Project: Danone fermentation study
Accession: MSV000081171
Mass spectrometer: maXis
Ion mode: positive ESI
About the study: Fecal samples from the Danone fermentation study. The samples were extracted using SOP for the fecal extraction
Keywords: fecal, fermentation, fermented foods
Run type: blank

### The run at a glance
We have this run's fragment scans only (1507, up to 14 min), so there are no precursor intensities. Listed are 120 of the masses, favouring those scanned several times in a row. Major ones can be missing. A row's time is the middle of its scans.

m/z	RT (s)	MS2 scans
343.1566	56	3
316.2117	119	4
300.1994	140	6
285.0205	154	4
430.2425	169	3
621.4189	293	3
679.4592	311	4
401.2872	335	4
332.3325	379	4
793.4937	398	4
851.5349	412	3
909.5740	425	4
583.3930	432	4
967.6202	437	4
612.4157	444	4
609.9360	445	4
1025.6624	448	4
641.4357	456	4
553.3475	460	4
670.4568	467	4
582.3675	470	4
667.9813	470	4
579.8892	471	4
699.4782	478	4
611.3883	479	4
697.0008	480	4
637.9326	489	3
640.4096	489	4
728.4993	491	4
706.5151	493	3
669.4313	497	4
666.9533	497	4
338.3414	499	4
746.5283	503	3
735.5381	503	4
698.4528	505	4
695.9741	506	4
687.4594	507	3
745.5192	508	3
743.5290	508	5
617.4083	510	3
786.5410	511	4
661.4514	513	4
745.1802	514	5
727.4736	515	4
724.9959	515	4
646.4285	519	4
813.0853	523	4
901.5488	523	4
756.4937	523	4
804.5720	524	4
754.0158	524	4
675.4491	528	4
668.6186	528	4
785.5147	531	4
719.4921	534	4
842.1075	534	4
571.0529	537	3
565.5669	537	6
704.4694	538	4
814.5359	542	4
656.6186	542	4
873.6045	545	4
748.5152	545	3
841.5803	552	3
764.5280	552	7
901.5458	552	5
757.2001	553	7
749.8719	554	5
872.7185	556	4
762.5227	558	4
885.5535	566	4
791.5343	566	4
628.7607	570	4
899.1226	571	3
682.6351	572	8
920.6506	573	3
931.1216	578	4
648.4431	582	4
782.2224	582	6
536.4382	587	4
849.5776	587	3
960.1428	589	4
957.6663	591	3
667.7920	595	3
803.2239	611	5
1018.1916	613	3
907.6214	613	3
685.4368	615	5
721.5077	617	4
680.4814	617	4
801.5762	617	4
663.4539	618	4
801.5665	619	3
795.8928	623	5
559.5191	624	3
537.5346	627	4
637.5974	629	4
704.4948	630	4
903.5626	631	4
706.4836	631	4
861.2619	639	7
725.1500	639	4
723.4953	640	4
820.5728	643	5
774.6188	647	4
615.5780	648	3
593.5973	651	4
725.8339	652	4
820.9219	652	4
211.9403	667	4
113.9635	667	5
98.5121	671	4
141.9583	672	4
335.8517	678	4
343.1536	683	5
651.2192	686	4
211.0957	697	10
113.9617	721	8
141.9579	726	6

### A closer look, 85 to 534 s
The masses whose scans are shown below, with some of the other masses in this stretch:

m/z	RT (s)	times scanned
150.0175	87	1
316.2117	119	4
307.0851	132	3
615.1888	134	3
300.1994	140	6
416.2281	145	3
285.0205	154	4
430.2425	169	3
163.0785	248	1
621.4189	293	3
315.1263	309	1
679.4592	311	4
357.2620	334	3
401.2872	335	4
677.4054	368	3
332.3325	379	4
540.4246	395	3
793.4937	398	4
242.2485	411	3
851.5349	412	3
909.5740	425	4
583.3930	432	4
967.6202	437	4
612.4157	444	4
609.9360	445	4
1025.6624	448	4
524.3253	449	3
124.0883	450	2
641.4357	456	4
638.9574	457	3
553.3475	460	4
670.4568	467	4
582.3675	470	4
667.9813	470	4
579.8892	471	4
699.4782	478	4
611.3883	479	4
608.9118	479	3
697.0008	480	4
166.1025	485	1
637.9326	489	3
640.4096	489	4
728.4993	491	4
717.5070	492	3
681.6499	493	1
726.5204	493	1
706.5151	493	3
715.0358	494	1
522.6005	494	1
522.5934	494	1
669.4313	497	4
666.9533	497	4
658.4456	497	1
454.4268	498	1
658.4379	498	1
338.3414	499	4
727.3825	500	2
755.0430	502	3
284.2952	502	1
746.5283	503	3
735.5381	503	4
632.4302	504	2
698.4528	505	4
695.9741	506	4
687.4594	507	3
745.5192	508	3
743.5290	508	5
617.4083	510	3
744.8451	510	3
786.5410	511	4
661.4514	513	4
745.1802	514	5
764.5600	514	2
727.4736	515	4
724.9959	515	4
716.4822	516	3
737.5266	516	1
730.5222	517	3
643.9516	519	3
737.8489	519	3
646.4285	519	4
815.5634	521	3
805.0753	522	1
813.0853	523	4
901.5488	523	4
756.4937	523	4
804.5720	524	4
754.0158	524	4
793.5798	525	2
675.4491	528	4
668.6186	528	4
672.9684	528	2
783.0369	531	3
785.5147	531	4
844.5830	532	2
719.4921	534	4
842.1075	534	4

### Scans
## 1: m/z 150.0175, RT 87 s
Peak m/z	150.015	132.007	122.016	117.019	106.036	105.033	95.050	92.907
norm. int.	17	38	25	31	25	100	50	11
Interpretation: Losses from the precursor: H2O to 132.007. By mass alone: 117.019 C4H5O4+.

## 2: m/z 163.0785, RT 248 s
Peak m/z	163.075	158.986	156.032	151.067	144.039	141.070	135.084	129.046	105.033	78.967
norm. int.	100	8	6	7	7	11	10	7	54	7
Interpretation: Losses from the precursor: CO to 135.084.

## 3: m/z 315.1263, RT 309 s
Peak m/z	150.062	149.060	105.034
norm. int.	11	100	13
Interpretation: Tentative formulas, best first: C18H20ClN2O+ 0.25; C15H23O5S+ 0.19; C17H20N2O2P+ 0.09.

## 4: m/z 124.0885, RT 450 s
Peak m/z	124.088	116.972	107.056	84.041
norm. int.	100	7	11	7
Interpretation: Ion formula probably C6H10N3+.

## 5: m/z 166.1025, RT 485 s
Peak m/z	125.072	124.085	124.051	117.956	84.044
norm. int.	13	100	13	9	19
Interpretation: Not annotated.

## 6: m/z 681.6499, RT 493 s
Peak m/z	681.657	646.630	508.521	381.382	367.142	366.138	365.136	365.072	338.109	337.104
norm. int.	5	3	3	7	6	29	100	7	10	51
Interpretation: Ion formula probably C42H85N2O4+. Much of the strong signal is not assigned to this ion.

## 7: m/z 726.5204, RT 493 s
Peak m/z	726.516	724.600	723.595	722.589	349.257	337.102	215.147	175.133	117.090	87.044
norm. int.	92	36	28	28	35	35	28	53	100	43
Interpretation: By mass alone: 87.044 C4H7O2+.

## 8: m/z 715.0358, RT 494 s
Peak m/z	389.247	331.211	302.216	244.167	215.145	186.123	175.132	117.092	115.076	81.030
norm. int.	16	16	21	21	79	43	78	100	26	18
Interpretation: By mass alone: 115.076 C6H11O2+.

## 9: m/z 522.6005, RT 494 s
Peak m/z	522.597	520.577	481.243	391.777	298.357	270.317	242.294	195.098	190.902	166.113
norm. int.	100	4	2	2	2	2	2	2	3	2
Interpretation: Ion formula probably C36H76N+. A better scan would help confirm this.

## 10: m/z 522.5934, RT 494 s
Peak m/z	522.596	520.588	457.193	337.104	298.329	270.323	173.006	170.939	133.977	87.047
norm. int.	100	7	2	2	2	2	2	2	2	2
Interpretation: Ion formula probably C36H76N+. A better scan would help confirm this.

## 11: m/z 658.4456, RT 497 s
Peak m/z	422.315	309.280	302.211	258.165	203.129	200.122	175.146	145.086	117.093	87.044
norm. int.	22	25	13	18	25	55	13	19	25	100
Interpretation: By mass alone: 145.086 C7H13O3+, 87.044 C4H7O2+.

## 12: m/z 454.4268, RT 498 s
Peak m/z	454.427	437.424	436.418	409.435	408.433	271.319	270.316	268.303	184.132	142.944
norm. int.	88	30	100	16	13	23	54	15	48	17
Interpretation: Ion formula probably C28H56NO3+.

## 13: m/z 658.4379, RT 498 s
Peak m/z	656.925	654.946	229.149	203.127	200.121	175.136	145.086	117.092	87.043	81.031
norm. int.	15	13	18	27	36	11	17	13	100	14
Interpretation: By mass alone: 145.086 C7H13O3+, 117.092 C6H13O2+, 87.043 C4H7O2+.

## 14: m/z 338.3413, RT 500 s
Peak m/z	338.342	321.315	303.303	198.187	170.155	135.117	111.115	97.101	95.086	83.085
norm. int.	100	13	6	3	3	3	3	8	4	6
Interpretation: A weak lead: FA 22:1 amide, C22H43NO, [M+H]+.
Annotated peaks: 83.085 = C6H11+; 95.086 = C7H11+; 97.101 = C7H13+; 135.117 = C10H15+; 303.303 = C22H39+ (H2O + NH3 lost); 321.315 = C22H41O+ (NH3 lost); 338.342 = C22H44NO+ precursor

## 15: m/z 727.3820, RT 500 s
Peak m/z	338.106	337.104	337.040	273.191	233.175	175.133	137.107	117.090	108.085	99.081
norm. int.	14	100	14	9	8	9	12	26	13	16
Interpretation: By mass alone: 137.107 C8H13N2+, 99.081 C6H11O+.

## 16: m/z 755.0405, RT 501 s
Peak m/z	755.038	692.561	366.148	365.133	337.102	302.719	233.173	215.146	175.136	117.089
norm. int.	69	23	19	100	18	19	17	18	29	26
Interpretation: No confident match or formula.

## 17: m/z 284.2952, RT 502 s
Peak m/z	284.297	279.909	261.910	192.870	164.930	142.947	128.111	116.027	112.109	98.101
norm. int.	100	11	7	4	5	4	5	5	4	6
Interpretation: Unassigned.

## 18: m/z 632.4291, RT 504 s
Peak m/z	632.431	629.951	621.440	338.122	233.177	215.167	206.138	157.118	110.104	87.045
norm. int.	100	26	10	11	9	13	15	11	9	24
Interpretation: Ion formula probably C33H63NO8P+. A better scan would help confirm this.

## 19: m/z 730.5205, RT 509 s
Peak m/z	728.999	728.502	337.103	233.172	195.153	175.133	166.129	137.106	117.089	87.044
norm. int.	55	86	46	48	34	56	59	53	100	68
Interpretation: By mass alone: 87.044 C4H7O2+.

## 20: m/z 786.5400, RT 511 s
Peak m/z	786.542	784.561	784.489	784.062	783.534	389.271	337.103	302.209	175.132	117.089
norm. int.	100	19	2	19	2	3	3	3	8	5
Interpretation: Ion formula probably C46H77NO7P+. A better scan would help confirm this.

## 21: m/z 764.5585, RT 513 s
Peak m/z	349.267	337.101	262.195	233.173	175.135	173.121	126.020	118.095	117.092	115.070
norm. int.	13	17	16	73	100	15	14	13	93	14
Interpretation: Ion formula probably C44H79NO7P+. A better scan would help confirm this.

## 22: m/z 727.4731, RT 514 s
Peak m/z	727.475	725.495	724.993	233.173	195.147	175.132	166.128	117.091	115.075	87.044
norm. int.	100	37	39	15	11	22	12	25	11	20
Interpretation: By mass alone: 117.091 C6H13O2+, 87.044 C4H7O2+.

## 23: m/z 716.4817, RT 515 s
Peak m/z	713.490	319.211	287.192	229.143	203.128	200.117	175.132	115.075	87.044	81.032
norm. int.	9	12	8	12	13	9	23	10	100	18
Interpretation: By mass alone: 115.075 C6H11O2+, 87.044 C4H7O2+.

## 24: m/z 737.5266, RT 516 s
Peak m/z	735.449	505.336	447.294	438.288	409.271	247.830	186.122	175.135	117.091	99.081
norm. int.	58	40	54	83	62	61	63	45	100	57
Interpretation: By mass alone: 117.091 C6H13O2+, 99.081 C6H11O+.

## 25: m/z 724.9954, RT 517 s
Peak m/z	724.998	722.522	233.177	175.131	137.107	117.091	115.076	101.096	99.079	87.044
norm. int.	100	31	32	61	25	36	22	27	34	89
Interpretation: By mass alone: 137.107 C8H13N2+, 117.091 C6H13O2+, 115.076 C6H11O2+, 101.096 C6H13O+, 87.044 C4H7O2+.

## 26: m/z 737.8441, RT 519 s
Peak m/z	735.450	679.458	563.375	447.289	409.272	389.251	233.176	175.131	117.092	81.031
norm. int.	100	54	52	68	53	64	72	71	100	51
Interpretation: By mass alone: 117.092 C6H13O2+.

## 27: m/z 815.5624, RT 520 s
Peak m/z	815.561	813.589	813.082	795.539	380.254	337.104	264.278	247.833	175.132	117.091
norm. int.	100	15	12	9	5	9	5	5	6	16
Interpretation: Ion formula probably C42H82NNaO10P+. What was isolated is the M+1 isotope of that ion.

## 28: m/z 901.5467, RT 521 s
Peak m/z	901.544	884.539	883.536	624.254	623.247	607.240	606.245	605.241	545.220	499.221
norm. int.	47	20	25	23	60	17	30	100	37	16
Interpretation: C55H73N4O7+; most likely C55H72N4O7 as [M+H]+. No structure assigned. Likely class: Tetrapyrroles and derivatives.
Annotated peaks: 499.221 = C30H31N2O5+; 545.220 = C33H29N4O4+; 605.241 = C35H33N4O6+; 607.240 = C36H35N2O7+; 623.247 = C35H35N4O7+; 624.254 = C35H36N4O7+•; 883.536 = C55H71N4O6+ (H2O lost); 884.539 = C55H72N4O6+•; 901.544 = C55H73N4O7+ precursor
Structure candidates for C55H72N4O7 [M+H]+, most likely first: C=Cc1c(C)c2cc3nc(c4c5[nH]c(cc6nc(cc1[nH]2)C(C=O)=C6CC)c(C)c5C(=O)C4(O)C(=O)OC)C(CCC(=O)OCC=C(C)CCCC(C)CCCC(C)CCCC(C)C)C3C (0.52); other (0.48)

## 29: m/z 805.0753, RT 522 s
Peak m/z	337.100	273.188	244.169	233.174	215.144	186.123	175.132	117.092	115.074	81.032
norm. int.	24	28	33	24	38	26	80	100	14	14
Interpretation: Unassigned.

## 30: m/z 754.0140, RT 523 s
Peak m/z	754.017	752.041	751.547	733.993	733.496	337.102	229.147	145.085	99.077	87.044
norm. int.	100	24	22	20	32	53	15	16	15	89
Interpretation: By mass alone: 87.044 C4H7O2+.

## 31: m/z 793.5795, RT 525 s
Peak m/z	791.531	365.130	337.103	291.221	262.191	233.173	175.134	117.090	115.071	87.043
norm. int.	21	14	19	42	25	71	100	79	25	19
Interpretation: By mass alone: 87.043 C4H7O2+.

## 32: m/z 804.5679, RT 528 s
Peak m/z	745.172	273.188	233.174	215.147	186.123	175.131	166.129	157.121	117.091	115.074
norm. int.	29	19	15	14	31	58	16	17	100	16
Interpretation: By mass alone: 117.091 C6H13O2+.

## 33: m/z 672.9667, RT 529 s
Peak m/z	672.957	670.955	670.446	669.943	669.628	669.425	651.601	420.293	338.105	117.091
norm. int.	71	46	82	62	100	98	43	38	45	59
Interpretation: By mass alone: 117.091 C6H13O2+.

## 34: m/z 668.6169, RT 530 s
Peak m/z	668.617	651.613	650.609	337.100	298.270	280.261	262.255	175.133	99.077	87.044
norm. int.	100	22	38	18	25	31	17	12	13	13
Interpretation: Likely the lipid Cer 41:1;O4 (C41H81NO5, [M+H]+).

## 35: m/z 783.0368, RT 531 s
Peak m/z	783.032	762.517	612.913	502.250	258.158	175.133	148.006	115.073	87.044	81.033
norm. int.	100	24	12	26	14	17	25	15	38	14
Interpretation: By mass alone: 87.044 C4H7O2+.

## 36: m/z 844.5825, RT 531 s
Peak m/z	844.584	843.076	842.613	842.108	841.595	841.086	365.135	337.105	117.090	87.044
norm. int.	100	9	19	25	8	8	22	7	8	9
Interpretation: By mass alone: 87.044 C4H7O2+.

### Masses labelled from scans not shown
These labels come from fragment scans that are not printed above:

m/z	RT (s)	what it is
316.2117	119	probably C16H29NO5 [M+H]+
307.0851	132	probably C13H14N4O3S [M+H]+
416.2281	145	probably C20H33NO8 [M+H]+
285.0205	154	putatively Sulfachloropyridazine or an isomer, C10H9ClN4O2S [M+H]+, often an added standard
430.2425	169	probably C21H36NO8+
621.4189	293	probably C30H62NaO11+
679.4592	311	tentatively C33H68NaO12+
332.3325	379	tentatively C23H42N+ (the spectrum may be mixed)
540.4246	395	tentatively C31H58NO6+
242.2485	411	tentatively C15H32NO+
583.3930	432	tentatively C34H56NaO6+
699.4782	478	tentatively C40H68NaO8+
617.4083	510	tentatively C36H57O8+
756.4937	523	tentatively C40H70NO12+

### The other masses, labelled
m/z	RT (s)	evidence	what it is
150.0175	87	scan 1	unlabelled
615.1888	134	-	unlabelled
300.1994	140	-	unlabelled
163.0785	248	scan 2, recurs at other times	unlabelled (perhaps background, or a peak's tail)
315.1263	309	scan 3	unlabelled
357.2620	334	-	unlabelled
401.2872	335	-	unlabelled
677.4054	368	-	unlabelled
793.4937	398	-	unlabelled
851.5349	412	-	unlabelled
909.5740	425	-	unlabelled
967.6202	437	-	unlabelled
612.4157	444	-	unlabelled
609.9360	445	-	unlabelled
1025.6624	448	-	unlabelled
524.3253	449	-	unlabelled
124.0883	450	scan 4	tentatively C6H10N3+
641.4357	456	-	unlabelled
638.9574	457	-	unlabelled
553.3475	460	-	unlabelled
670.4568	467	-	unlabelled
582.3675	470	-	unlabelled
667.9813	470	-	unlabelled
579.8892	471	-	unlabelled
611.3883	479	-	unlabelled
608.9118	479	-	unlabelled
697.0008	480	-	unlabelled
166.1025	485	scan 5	unlabelled
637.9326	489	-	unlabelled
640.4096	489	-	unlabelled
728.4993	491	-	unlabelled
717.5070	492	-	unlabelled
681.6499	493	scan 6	tentatively C42H85N2O4+ (the spectrum may be mixed)
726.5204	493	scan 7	unlabelled
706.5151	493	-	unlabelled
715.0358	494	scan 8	unlabelled
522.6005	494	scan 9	tentatively C36H76N+
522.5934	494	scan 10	tentatively C36H76N+
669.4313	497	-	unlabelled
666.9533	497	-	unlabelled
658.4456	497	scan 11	unlabelled
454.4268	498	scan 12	tentatively C28H56NO3+
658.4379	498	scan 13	unlabelled
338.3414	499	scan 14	tentatively FA 22:1 amide, C22H43NO [M+H]+, usually a lab contaminant
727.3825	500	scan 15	unlabelled
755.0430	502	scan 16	unlabelled
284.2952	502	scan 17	unlabelled
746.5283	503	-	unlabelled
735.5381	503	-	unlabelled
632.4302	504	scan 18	tentatively C33H63NO8P+
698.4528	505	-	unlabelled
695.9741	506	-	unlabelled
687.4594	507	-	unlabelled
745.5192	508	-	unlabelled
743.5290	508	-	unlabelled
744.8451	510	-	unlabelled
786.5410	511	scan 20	tentatively C46H77NO7P+
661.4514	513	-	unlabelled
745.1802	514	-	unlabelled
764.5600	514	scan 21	tentatively C44H79NO7P+
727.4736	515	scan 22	unlabelled
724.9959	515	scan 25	unlabelled
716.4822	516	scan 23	unlabelled
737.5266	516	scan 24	unlabelled
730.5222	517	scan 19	unlabelled
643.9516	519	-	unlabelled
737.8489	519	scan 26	unlabelled
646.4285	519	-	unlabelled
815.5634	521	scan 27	perhaps an isotope peak of C42H82NNaO10P+
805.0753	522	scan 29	unlabelled
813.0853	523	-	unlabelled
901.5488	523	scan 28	probably C55H72N4O7 [M+H]+
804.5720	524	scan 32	unlabelled
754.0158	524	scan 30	unlabelled
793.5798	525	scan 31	unlabelled
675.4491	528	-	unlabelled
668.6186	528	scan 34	likely Cer 41:1;O4, C41H81NO5 [M+H]+
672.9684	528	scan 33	unlabelled
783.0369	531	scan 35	unlabelled
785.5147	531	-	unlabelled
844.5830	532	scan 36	unlabelled
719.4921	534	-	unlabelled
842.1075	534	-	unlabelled